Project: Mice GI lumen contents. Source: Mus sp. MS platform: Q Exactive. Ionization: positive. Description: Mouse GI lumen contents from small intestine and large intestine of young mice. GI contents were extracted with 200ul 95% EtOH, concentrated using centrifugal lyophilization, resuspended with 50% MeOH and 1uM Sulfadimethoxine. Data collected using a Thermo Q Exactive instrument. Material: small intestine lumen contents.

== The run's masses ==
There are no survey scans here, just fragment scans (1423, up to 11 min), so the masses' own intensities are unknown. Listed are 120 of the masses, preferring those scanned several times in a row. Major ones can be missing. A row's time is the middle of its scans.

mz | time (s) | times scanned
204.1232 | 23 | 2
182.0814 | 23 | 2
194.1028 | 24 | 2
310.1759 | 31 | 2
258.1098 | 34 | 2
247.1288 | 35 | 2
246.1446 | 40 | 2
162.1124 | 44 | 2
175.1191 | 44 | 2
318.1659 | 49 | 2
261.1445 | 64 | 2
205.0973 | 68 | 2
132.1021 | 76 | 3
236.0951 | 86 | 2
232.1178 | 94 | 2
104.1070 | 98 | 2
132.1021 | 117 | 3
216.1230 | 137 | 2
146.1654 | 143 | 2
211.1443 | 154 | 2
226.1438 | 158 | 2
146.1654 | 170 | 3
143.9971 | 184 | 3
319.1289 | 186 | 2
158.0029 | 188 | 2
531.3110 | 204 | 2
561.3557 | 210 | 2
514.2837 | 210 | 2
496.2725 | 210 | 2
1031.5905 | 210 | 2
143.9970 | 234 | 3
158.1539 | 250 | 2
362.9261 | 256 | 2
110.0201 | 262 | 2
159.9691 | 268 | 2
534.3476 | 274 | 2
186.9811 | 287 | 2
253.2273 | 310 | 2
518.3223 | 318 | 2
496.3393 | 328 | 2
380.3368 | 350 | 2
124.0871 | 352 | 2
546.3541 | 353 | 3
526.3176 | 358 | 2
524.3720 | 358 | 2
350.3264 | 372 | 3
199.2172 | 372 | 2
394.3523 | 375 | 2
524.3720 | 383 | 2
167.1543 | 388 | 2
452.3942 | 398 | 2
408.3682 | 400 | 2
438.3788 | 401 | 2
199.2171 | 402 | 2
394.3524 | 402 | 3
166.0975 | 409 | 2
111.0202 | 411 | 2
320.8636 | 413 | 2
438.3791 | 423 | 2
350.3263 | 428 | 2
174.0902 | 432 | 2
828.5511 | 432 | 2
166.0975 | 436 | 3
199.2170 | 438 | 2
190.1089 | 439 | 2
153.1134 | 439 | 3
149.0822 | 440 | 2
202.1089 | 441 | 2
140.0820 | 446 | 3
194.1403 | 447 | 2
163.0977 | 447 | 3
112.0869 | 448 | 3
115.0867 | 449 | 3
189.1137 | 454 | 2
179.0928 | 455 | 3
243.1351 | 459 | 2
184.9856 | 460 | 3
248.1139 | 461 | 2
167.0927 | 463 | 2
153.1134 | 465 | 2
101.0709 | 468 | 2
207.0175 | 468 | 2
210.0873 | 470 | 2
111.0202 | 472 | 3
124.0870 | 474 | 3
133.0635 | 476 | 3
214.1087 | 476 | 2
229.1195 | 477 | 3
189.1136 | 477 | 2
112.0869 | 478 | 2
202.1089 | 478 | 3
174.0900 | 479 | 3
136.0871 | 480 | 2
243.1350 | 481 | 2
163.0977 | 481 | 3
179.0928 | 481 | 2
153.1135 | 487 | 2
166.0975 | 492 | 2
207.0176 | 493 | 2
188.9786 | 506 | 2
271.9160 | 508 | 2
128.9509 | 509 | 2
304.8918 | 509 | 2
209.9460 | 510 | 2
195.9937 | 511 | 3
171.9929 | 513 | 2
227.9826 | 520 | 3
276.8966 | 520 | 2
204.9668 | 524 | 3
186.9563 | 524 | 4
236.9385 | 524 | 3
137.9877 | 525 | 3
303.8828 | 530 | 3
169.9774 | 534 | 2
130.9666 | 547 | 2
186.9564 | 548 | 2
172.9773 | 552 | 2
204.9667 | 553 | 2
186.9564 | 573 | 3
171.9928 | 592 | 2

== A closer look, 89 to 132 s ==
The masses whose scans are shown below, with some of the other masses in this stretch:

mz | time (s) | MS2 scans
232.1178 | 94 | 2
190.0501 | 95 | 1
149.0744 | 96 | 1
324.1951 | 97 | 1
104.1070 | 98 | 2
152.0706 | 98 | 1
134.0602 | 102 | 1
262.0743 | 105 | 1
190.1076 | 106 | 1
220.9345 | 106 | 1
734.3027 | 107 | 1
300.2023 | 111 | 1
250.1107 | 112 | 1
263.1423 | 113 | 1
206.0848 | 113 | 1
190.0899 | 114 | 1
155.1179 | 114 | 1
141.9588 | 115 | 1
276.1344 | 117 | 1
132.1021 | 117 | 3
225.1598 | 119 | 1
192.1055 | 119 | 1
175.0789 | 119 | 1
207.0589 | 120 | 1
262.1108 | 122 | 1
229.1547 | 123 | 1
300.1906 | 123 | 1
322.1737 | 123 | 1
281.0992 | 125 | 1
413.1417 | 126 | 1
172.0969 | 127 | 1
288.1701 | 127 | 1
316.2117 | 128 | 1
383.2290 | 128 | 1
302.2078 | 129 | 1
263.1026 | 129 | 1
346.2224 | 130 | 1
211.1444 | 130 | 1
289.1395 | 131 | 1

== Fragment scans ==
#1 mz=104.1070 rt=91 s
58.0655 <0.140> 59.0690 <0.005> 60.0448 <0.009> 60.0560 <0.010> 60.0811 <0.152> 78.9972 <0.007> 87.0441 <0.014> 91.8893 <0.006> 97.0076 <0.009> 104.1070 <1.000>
[M]+ of C5H14NO: Choline, C[N+](C)(C)CCO. Likely class: Organonitrogen compounds.
Peak assignments: 58.0655 C3H8N+ dimethyliminium; 60.0448 C2H6NO+ (C3H8 lost); 60.0811 C3H10N+ protonated trimethylamine; 104.1070 C5H14NO+ (precursor)
Ranked candidates for C5H14NO [M]+: 0.97 Choline, C[N+](C)(C)CCO; 0.03 something else

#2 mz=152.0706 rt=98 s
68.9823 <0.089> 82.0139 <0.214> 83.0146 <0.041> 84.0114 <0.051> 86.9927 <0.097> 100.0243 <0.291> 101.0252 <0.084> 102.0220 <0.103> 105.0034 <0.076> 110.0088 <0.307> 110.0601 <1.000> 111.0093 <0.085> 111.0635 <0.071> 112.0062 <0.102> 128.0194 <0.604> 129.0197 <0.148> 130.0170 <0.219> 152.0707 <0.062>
Likely Acetaminophen, CC(=O)Nc1ccc(O)cc1 (C8H9NO2, [M+H]+). Some main peaks are unassigned, so the spectrum may be mixed.

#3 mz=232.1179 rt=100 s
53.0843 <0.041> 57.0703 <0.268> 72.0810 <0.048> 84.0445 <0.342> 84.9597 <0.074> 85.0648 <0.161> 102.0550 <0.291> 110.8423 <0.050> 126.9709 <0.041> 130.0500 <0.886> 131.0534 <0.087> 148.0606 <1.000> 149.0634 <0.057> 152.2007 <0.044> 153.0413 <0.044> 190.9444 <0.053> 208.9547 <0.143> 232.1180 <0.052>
Ion C10H18NO5+, likely [M+H]+ of C10H17NO5; structure open.
Peak assignments: 57.0703 C4H9+; 72.0810 C4H10N+; 84.0445 C4H6NO+; 85.0648 C5H9O+; 102.0550 C4H8NO2+; 130.0500 C5H8NO3+; 148.0606 C5H10NO4+ (C5H8O lost); 232.1180 C10H18NO5+ (precursor)
Ranked candidates for C10H17NO5 [M+H]+: 0.32 CC(C)CC(=O)NC(CCC(=O)O)C(=O)O; 0.03 Glu-C5:0, CCCCC(=O)NC(CCC(=O)O)C(=O)O (in silico); 0.65 something else

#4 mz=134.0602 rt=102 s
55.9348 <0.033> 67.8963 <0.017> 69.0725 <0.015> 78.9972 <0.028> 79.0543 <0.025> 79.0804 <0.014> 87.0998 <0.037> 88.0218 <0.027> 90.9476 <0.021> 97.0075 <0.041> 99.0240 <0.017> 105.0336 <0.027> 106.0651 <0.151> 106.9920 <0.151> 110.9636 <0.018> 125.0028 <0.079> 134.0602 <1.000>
Ion formula C8H8NO+; adduct and structure open.

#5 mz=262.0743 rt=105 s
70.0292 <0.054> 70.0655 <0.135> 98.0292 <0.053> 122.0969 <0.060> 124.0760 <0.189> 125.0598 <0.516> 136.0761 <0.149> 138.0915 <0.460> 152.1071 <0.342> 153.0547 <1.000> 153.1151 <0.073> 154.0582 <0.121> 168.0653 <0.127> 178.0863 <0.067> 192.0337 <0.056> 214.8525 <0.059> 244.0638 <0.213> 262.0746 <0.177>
Ion C10H16NO5S+, likely [M+H]+ of C10H15NO5S; structure open.
Peak assignments: 70.0292 C3H4NO+; 70.0655 C4H8N+; 122.0969 C8H12N+; 124.0760 C7H10NO+; 125.0598 C7H9O2+; 136.0761 C8H10NO+; 138.0915 C8H12NO+; 152.1071 C9H14NO+; 153.0547 C8H9O3+; 168.0653 C8H10NO3+ (C2H6O2S lost); 178.0863 C10H12NO2+; 244.0638 C10H14NO4S+ (H2O lost); 262.0746 C10H16NO5S+ (precursor)

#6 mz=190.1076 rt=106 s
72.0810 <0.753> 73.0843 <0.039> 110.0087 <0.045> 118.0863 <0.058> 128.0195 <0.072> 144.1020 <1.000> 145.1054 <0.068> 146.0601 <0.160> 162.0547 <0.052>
Ion formula C8H16NO4+; adduct and structure open.
Peak assignments: 72.0810 C4H10N+; 118.0863 C5H12NO2+ (C3H4O2 lost); 144.1020 C7H14NO2+ (CH2O2 lost)

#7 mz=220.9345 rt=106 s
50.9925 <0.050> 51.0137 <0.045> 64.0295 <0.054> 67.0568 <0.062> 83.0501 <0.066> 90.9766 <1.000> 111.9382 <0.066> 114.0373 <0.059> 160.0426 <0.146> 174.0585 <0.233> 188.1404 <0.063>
Likely inorganic or metal-containing ion.

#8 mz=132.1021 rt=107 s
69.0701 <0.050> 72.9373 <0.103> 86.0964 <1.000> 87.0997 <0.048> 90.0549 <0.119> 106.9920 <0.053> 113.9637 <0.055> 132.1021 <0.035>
Ion C6H14NO2+, likely [M+H]+ of C6H13NO2; structure open. Likely class: Carboxylic acids and derivatives.
Peak assignments: 69.0701 C5H9+ (CH5NO2 lost); 86.0964 C5H12N+ (CH2O2 lost); 90.0549 C3H8NO2+ (C3H6 lost); 132.1021 C6H14NO2+ (precursor)
Ranked candidates for C6H13NO2 [M+H]+: 0.30 Isoleucine, CCC(C)C(N)C(=O)O; 0.06 Leucine, CC(C)CC(N)C(=O)O; 0.64 something else

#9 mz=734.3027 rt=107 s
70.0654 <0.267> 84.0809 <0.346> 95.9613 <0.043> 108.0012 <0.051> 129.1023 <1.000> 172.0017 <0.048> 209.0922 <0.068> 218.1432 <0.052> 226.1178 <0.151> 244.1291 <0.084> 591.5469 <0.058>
Ion C29H48N7O13S+, likely [M+H]+ of C29H47N7O13S; structure open. Likely class: Polypeptides.
Peak assignments: 70.0654 C4H8N+; 84.0809 C5H10N+; 129.1023 C6H13N2O+; 209.0922 C10H13N2O3+; 218.1432 C8H20N5S+; 226.1178 C10H16N3O3+; 244.1291 C10H18N3O4+
Ranked candidates for C29H47N7O13S [M+H]+: 0.10 CSCCC(NC(=O)C(CC(=O)O)NC(=O)C1CCCN1C(=O)C(CCC(=O)O)NC(=O)C(CCCCN)NC(=O)C(N)CC(=O)O)C(=O)O (in silico); 0.04 CSCCC(NC(=O)C(CC(=O)O)NC(=O)C1CCCN1C(=O)C(CCC(=O)O)NC(=O)C(CC(=O)O)NC(=O)C(N)CCCCN)C(=O)O (in silico); 0.86 something else

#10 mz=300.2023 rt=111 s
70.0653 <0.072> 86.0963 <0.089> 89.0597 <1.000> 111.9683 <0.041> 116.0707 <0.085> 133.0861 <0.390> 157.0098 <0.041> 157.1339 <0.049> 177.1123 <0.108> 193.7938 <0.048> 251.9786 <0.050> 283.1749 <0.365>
[M+NH4]+ of C12H26O7: Hexaethylene glycol, OCCOCCOCCOCCOCCOCCO. Likely class: Organooxygen compounds.
Peak assignments: 89.0597 C4H9O2+; 133.0861 C6H13O3+; 283.1749 C12H27O7+ (NH3 lost)
Ranked candidates for C12H26O7 [M+NH4]+: 0.91 Hexaethylene glycol, OCCOCCOCCOCCOCCOCCO; 0.09 something else

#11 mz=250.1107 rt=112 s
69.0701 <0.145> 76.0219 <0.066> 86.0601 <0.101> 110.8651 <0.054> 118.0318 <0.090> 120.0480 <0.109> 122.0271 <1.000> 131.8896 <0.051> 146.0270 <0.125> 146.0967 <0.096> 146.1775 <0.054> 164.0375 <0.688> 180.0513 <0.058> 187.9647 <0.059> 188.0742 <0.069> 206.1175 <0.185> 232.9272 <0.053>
Ion C10H20NO4S+, likely [M+H]+ of C10H19NO4S; structure open. Likely class: Carboxylic acids and derivatives.
Peak assignments: 69.0701 C5H9+; 76.0219 C2H6NS+; 86.0601 C4H8NO+; 118.0318 C4H8NOS+; 120.0480 C4H10NOS+; 122.0271 C3H8NO2S+; 146.0270 C5H8NO2S+; 146.0967 C10H12N+; 164.0375 C5H10NO3S+ (C5H10O lost); 188.0742 C8H14NO2S+ (C2H6O2 lost)
Ranked candidates for C10H19NO4S [M+H]+: 0.16 N-acetylfelinine*, CC(=O)NC(CSC(C)(C)CCO)C(=O)O; 0.04 CC(=O)NC(CSCCC(C)(C)O)C(=O)O; 0.80 something else

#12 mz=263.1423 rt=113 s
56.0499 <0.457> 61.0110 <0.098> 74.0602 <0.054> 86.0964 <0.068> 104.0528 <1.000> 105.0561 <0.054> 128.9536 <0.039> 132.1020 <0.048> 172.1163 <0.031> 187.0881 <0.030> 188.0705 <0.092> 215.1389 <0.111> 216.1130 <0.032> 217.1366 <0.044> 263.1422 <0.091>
Ion C11H23N2O3S+, likely [M+H]+ of C11H22N2O3S; structure open. Likely class: Carboxylic acids and derivatives.
Peak assignments: 56.0499 C3H6N+; 61.0110 C2H5S+; 74.0602 C3H8NO+; 86.0964 C5H12N+; 104.0528 C4H10NS+; 132.1020 C6H14NO2+; 215.1389 C10H19N2O3+ (CH4S lost); 217.1366 C10H21N2OS+ (CH2O2 lost); 263.1422 C11H23N2O3S+ (precursor)

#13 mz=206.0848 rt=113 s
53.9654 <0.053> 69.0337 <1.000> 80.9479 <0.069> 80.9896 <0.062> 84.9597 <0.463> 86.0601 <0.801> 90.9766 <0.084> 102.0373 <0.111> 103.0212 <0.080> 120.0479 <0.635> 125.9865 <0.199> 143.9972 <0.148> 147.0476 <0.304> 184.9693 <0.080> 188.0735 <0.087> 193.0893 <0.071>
Ion C8H16NO3S+, likely [M+H]+ of C8H15NO3S; structure open.
Peak assignments: 69.0337 C4H5O+; 86.0601 C4H8NO+; 102.0373 C4H8NS+; 103.0212 C4H7OS+; 120.0479 C4H10NOS+ (C4H6O2 lost); 147.0476 C6H11O2S+ (C2H5NO lost); 188.0735 C8H14NO2S+ (H2O lost)

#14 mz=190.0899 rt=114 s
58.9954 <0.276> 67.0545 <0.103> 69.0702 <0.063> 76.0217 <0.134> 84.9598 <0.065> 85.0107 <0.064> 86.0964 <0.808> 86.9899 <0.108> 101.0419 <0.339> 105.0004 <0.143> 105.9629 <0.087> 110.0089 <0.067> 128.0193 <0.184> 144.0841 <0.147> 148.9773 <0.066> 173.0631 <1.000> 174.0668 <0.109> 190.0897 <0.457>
Ion C8H16NO2S+, likely [M+H]+ of C8H15NO2S; structure open. Likely class: Carboxylic acids and derivatives.
Peak assignments: 58.9954 C2H3S+; 67.0545 C5H7+; 69.0702 C5H9+; 76.0217 C2H6NS+; 85.0107 C4H5S+; 86.0964 C5H12N+; 86.9899 C3H3OS+; 101.0419 C5H9S+ (C3H7NO2 lost); 105.0004 C3H5O2S+ (C5H11N lost); 144.0841 C7H14NS+ (CH2O2 lost); 173.0631 C8H13O2S+ (NH3 lost); 190.0897 C8H16NO2S+ (precursor)
Ranked candidates for C8H15NO2S [M+H]+: 0.35 2-(2-methylpropyl)-1,3-thiazolidine-4-carboxylic acid, CC(C)CC1NC(C(=O)O)CS1; 0.17 2-butyl-1,3-thiazolidine-4-carboxylic acid, CCCCC1NC(C(=O)O)CS1; 0.03 2-butan-2-yl-1,3-thiazolidine-4-carboxylic acid, CCC(C)C1NC(C(=O)O)CS1; 0.45 something else

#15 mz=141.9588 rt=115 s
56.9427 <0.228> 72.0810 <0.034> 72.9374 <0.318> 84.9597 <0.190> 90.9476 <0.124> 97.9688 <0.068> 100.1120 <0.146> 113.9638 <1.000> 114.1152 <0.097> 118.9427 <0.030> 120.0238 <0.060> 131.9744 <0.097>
Likely inorganic or metal-containing ion.

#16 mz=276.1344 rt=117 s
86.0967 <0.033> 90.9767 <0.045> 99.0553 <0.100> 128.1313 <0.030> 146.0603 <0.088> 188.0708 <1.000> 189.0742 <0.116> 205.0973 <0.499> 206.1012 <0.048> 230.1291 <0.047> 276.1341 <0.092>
Likely Alanyl-tryptophan, CC(N)C(=O)NC(Cc1c[nH]c2ccccc12)C(=O)O or a close isomer (C14H17N3O3, [M+H]+). Likely class: Carboxylic acids and derivatives.
Peak assignments: 99.0553 C4H7N2O+; 146.0603 C9H8NO+; 188.0708 C11H10NO2+ (C3H8N2O lost); 205.0973 C11H13N2O2+ (C3H5NO lost); 230.1291 C13H16N3O+ (CH2O2 lost); 276.1341 C14H18N3O3+ (precursor)

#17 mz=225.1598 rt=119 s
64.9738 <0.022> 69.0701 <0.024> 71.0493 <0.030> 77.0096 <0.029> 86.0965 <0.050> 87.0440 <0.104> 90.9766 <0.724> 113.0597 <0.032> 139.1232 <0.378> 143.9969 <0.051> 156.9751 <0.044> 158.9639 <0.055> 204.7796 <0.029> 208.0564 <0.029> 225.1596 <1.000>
Tentative composition C12H21N2O2+. Possibly formed in the source.

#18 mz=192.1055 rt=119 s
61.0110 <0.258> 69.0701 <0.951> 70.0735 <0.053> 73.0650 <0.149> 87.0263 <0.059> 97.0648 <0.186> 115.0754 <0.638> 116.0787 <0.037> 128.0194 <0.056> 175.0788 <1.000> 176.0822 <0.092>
Ion formula C8H18NO2S+; adduct and structure open.
Peak assignments: 61.0110 C2H5S+; 69.0701 C5H9+; 73.0650 C4H9O+; 87.0263 C4H7S+; 97.0648 C6H9O+; 115.0754 C6H11O2+ (C2H7NS lost); 175.0788 C8H15O2S+ (NH3 lost)

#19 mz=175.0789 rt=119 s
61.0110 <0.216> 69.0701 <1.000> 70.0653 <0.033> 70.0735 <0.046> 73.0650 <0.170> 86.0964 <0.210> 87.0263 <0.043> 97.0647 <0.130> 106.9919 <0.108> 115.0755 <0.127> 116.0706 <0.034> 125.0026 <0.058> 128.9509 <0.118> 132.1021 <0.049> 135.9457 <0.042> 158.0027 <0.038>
Small ions: 115.0755 C6H11O2+, 97.0647 C6H9O+, 73.0650 C4H9O+, 69.0701 C5H9+.

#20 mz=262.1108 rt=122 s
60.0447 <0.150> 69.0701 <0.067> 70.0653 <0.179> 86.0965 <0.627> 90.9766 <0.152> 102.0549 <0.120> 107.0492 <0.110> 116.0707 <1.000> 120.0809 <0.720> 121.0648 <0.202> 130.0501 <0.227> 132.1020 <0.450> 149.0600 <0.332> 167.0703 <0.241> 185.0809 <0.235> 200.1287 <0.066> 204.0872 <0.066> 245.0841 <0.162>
Tentative composition C11H20NO4S+.
Peak assignments: 60.0447 C2H6NO+; 69.0701 C5H9+; 70.0653 C4H8N+; 86.0965 C5H12N+; 102.0549 C4H8NO2+; 107.0492 C7H7O+; 116.0707 C5H10NO2+; 120.0809 C8H10N+; 121.0648 C8H9O+; 130.0501 C5H8NO3+; 132.1020 C6H14NO2+; 149.0600 C9H9O2+; 167.0703 C9H11O3+; 185.0809 C9H13O4+ (C2H7NS lost); 200.1287 C10H18NO3+ (CH2OS lost); 245.0841 C11H17O4S+ (NH3 lost)

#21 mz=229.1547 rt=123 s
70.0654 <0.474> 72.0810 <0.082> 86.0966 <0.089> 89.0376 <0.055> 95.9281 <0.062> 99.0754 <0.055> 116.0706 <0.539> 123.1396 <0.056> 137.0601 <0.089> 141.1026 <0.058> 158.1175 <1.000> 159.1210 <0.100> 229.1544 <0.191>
Ion C11H21N2O3+, likely [M+H]+ of C11H20N2O3; structure open. Likely class: Carboxylic acids and derivatives.
Peak assignments: 70.0654 C4H8N+; 72.0810 C4H10N+; 86.0966 C5H12N+; 89.0376 C7H5+; 116.0706 C5H10NO2+; 137.0601 C8H9O2+; 141.1026 C7H13N2O+ (C4H8O2 lost); 158.1175 C8H16NO2+ (C3H5NO lost); 229.1544 C11H21N2O3+ (precursor)

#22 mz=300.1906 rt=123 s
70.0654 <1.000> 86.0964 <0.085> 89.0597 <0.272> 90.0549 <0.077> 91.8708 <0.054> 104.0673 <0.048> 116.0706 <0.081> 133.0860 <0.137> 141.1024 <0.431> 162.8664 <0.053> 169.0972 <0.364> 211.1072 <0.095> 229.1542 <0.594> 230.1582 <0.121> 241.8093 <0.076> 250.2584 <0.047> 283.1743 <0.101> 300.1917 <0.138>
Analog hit: diprotin A | CCC(C)C(N)C(=O)N1CCCC1C(=O)NC(C(=O)O)C(C)CC | [M+H]+ | delta -42.0470 | -C3H6. So [M+H]+ of C14H25N3O4. The link is tentative.
Peak assignments: 70.0654 C4H8N+; 86.0964 C5H12N+; 90.0549 C3H8NO2+; 116.0706 C5H10NO2+; 141.1024 C7H13N2O+; 169.0972 C8H13N2O2+; 229.1542 C11H21N2O3+ (C3H5NO lost); 300.1917 C14H26N3O4+ (precursor)

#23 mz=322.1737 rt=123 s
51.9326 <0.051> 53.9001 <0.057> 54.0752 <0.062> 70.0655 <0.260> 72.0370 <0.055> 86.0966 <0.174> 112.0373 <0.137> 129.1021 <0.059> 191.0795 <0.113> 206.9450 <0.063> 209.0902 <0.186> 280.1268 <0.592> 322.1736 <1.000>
Comes out with scan 22, and the two masses fit one molecule, C14H25N3O4, as [M+H]+ there and [M+Na]+ here. So this ion is probably C14H25N3NaO4+.
Peak assignments: 70.0655 C4H8N+; 86.0966 C5H12N+; 112.0373 C3H7NNaO2+; 129.1021 C6H13N2O+; 191.0795 C8H12N2NaO2+; 209.0902 C8H14N2NaO3+; 280.1268 C11H19N3NaO4+ (C3H6 lost); 322.1736 C14H25N3NaO4+ (precursor)

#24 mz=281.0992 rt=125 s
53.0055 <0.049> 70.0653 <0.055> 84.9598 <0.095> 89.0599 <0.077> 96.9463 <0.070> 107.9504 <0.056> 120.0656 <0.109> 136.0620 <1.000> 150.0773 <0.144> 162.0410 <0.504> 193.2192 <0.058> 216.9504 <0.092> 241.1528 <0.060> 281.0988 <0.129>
Ion C10H13N6O4+, likely [M+H]+ of C10H12N6O4; structure open.
Peak assignments: 70.0653 C4H8N+; 89.0599 C4H9O2+; 120.0656 C4H10NO3+; 136.0620 C5H6N5+; 150.0773 C6H8N5+; 162.0410 C6H4N5O+; 281.0988 C10H13N6O4+ (precursor)
Ranked candidates for C10H12N6O4 [M+H]+: 0.37 3-hydroxy-2-(7H-purin-6-ylcarbamoylamino)butanoic acid, CC(O)C(NC(=O)Nc1ncnc2nc[nH]c12)C(=O)O; 0.63 something else

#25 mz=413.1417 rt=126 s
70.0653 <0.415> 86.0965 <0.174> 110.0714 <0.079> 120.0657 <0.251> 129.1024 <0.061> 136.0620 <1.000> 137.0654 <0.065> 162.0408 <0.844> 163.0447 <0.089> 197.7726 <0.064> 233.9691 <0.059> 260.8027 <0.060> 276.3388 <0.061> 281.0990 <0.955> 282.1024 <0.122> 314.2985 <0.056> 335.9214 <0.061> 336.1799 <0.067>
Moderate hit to N6-Threonylcarbamoyladenosine, CC(O)C(NC(=O)Nc1ncnc2c1ncn2C1OC(CO)C(O)C1O)C(=O)O; C15H20N6O8 as [M+H]+. The formula is firmer than the structure. Belongs to Purine nucleosides.
Peak assignments: 120.0657 C4H10NO3+; 136.0620 C5H6N5+; 162.0408 C6H4N5O+; 281.0990 C10H13N6O4+

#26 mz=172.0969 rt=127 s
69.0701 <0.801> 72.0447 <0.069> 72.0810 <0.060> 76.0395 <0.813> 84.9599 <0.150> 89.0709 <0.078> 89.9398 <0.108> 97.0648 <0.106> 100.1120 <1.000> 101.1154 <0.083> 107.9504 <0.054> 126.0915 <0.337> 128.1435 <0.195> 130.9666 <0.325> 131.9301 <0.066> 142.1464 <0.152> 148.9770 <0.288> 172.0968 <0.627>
Ion C8H14NO3+, likely [M+H]+ of C8H13NO3; structure open. Likely class: Carboxylic acids and derivatives.
Peak assignments: 69.0701 C5H9+; 72.0447 C3H6NO+; 72.0810 C4H10N+; 76.0395 C2H6NO2+ (C6H8O lost); 97.0648 C6H9O+ (C2H5NO2 lost); 100.1120 C6H14N+ (C2O3 lost); 126.0915 C7H12NO+ (CH2O2 lost); 172.0968 C8H14NO3+ (precursor)
Ranked candidates for C8H13NO3 [M+H]+: 0.10 2-[(2-cyclobutylacetyl)amino]acetic acid, O=C(O)CNC(=O)CC1CCC1; 0.09 2-(3-cyclopropylpropanoylamino)acetic acid, O=C(O)CNC(=O)CCC1CC1; 0.81 something else

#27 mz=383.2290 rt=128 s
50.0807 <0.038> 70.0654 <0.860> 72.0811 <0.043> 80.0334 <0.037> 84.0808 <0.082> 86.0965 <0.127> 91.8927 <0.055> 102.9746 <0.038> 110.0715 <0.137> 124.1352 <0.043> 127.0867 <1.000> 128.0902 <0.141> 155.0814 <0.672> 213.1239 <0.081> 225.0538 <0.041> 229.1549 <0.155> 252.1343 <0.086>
Ion C18H31N4O5+, likely [M+H]+ of C18H30N4O5; structure open. Likely class: Polypeptides.
Peak assignments: 70.0654 C4H8N+; 72.0811 C4H10N+; 84.0808 C5H10N+; 86.0965 C5H12N+; 110.0715 C5H8N3+; 127.0867 C6H11N2O+; 155.0814 C7H11N2O2+; 213.1239 C10H17N2O3+; 229.1549 C11H21N2O3+; 252.1343 C12H18N3O3+
Ranked candidates for C18H30N4O5 [M+H]+: 0.10 CC(C)CC(NC(=O)C1CCCN1C(=O)C1CCCN1C(=O)CN)C(=O)O (in silico); 0.06 CCC(C)C(NC(=O)C1CCCN1C(=O)C1CCCN1C(=O)CN)C(=O)O (in silico); 0.84 something else

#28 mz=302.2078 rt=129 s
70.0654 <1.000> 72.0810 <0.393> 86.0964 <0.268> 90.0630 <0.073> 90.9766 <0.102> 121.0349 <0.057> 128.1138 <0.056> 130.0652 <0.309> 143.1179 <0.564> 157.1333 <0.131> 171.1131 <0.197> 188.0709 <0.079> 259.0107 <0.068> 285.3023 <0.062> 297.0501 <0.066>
Ion C14H28N3O4+, likely [M+H]+ of C14H27N3O4; structure open.
Peak assignments: 70.0654 C4H8N+; 72.0810 C4H10N+; 86.0964 C5H12N+; 130.0652 C9H8N+; 143.1179 C7H15N2O+; 157.1333 C8H17N2O+; 171.1131 C8H15N2O2+

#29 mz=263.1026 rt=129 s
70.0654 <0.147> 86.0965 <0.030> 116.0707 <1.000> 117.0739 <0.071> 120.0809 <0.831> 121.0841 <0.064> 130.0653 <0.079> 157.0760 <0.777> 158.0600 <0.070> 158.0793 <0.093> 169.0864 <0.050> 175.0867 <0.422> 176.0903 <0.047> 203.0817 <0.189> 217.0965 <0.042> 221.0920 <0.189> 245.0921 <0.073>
Ion formula C13H15N2O4+; adduct and structure open.
Peak assignments: 70.0654 C4H8N+; 116.0707 C5H10NO2+; 120.0809 C8H10N+; 130.0653 C9H8N+; 157.0760 C10H9N2+; 158.0600 C10H8NO+; 169.0864 C9H13O3+ (C4H2N2O lost); 175.0867 C10H11N2O+ (C3H4O3 lost); 203.0817 C11H11N2O2+ (C2H4O2 lost); 217.0965 C12H13N2O2+ (CH2O2 lost); 221.0920 C11H13N2O3+ (C2H2O lost); 245.0921 C13H13N2O3+ (H2O lost)
Ranked candidates for C13H14N2O4 [M+H]+: 0.16 CC(=O)N1C(C(=O)O)CC2(O)c3ccccc3NC12; 0.84 something else

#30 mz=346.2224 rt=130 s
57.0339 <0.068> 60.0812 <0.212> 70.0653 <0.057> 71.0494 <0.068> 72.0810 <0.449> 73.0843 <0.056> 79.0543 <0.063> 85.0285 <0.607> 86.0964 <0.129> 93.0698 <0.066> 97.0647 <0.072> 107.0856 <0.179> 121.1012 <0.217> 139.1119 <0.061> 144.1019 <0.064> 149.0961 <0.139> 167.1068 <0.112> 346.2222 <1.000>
Lipid: CAR 10:1;O2 (C17H31NO6, [M+H]+).
Peak assignments: 57.0339 C3H5O+; 60.0812 C3H10N+; 70.0653 C4H8N+; 71.0494 C4H7O+; 72.0810 C4H10N+; 79.0543 C6H7+; 85.0285 C4H5O2+; 86.0964 C5H12N+; 93.0698 C7H9+; 97.0647 C6H9O+; 107.0856 C8H11+; 121.1012 C9H13+; 139.1119 C9H15O+; 144.1019 C7H14NO2+; 149.0961 C10H13O+; 167.1068 C10H15O2+; 346.2222 C17H32NO6+ (precursor)

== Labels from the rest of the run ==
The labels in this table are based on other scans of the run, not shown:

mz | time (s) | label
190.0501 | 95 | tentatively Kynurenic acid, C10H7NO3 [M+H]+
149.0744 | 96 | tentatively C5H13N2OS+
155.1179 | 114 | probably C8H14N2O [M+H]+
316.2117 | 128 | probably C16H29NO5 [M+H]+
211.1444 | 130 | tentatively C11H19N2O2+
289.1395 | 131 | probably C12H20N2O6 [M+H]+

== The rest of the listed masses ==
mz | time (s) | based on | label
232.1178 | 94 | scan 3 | probably C10H17NO5 [M+H]+
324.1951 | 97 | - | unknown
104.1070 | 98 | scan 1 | Choline, C5H14NO [M]+
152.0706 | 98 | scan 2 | likely Acetaminophen, C8H9NO2 [M+H]+ (the spectrum may be mixed)
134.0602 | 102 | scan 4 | probably C8H8NO+
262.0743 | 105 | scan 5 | probably C10H15NO5S [M+H]+
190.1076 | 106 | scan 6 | C8H16NO4+
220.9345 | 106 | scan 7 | probably an inorganic or metal-containing ion
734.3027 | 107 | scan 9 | probably C29H47N7O13S [M+H]+
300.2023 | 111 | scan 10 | Hexaethylene glycol, C12H26O7 [M+NH4]+, usually a lab contaminant
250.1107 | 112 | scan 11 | probably C10H19NO4S [M+H]+
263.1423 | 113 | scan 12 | probably C11H22N2O3S [M+H]+
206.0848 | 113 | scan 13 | probably C8H15NO3S [M+H]+
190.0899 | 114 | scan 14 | probably C8H15NO2S [M+H]+
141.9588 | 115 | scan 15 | probably an inorganic or metal-containing ion
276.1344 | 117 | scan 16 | likely Alanyl-tryptophan or an isomer, C14H17N3O3 [M+H]+
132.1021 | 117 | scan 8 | probably C6H13NO2 [M+H]+
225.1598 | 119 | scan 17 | tentatively C12H21N2O2+
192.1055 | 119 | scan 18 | C8H18NO2S+
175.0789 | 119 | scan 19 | unknown
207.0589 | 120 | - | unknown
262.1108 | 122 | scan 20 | tentatively C11H20NO4S+
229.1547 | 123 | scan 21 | probably C11H20N2O3 [M+H]+
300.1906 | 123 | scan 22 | probably C14H25N3O4 [M+H]+
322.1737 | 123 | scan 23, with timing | probably [M+Na]+ of the molecule that gives 300.1906 (C14H25N3O4)
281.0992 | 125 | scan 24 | probably C10H12N6O4 [M+H]+
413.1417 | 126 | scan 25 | tentatively N6-Threonylcarbamoyladenosine or an isomer, C15H20N6O8 [M+H]+
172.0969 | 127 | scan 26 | probably C8H13NO3 [M+H]+
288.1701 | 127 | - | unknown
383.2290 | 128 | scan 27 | probably C18H30N4O5 [M+H]+
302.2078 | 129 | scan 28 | probably C14H27N3O4 [M+H]+
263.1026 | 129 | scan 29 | C13H15N2O4+
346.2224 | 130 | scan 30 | CAR 10:1;O2, C17H31NO6 [M+H]+

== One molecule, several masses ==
- At 123 s, 2 masses probably come from one molecule, C14H25N3O4: 300.1906 [M+H]+ and 322.1737 [M+Na]+.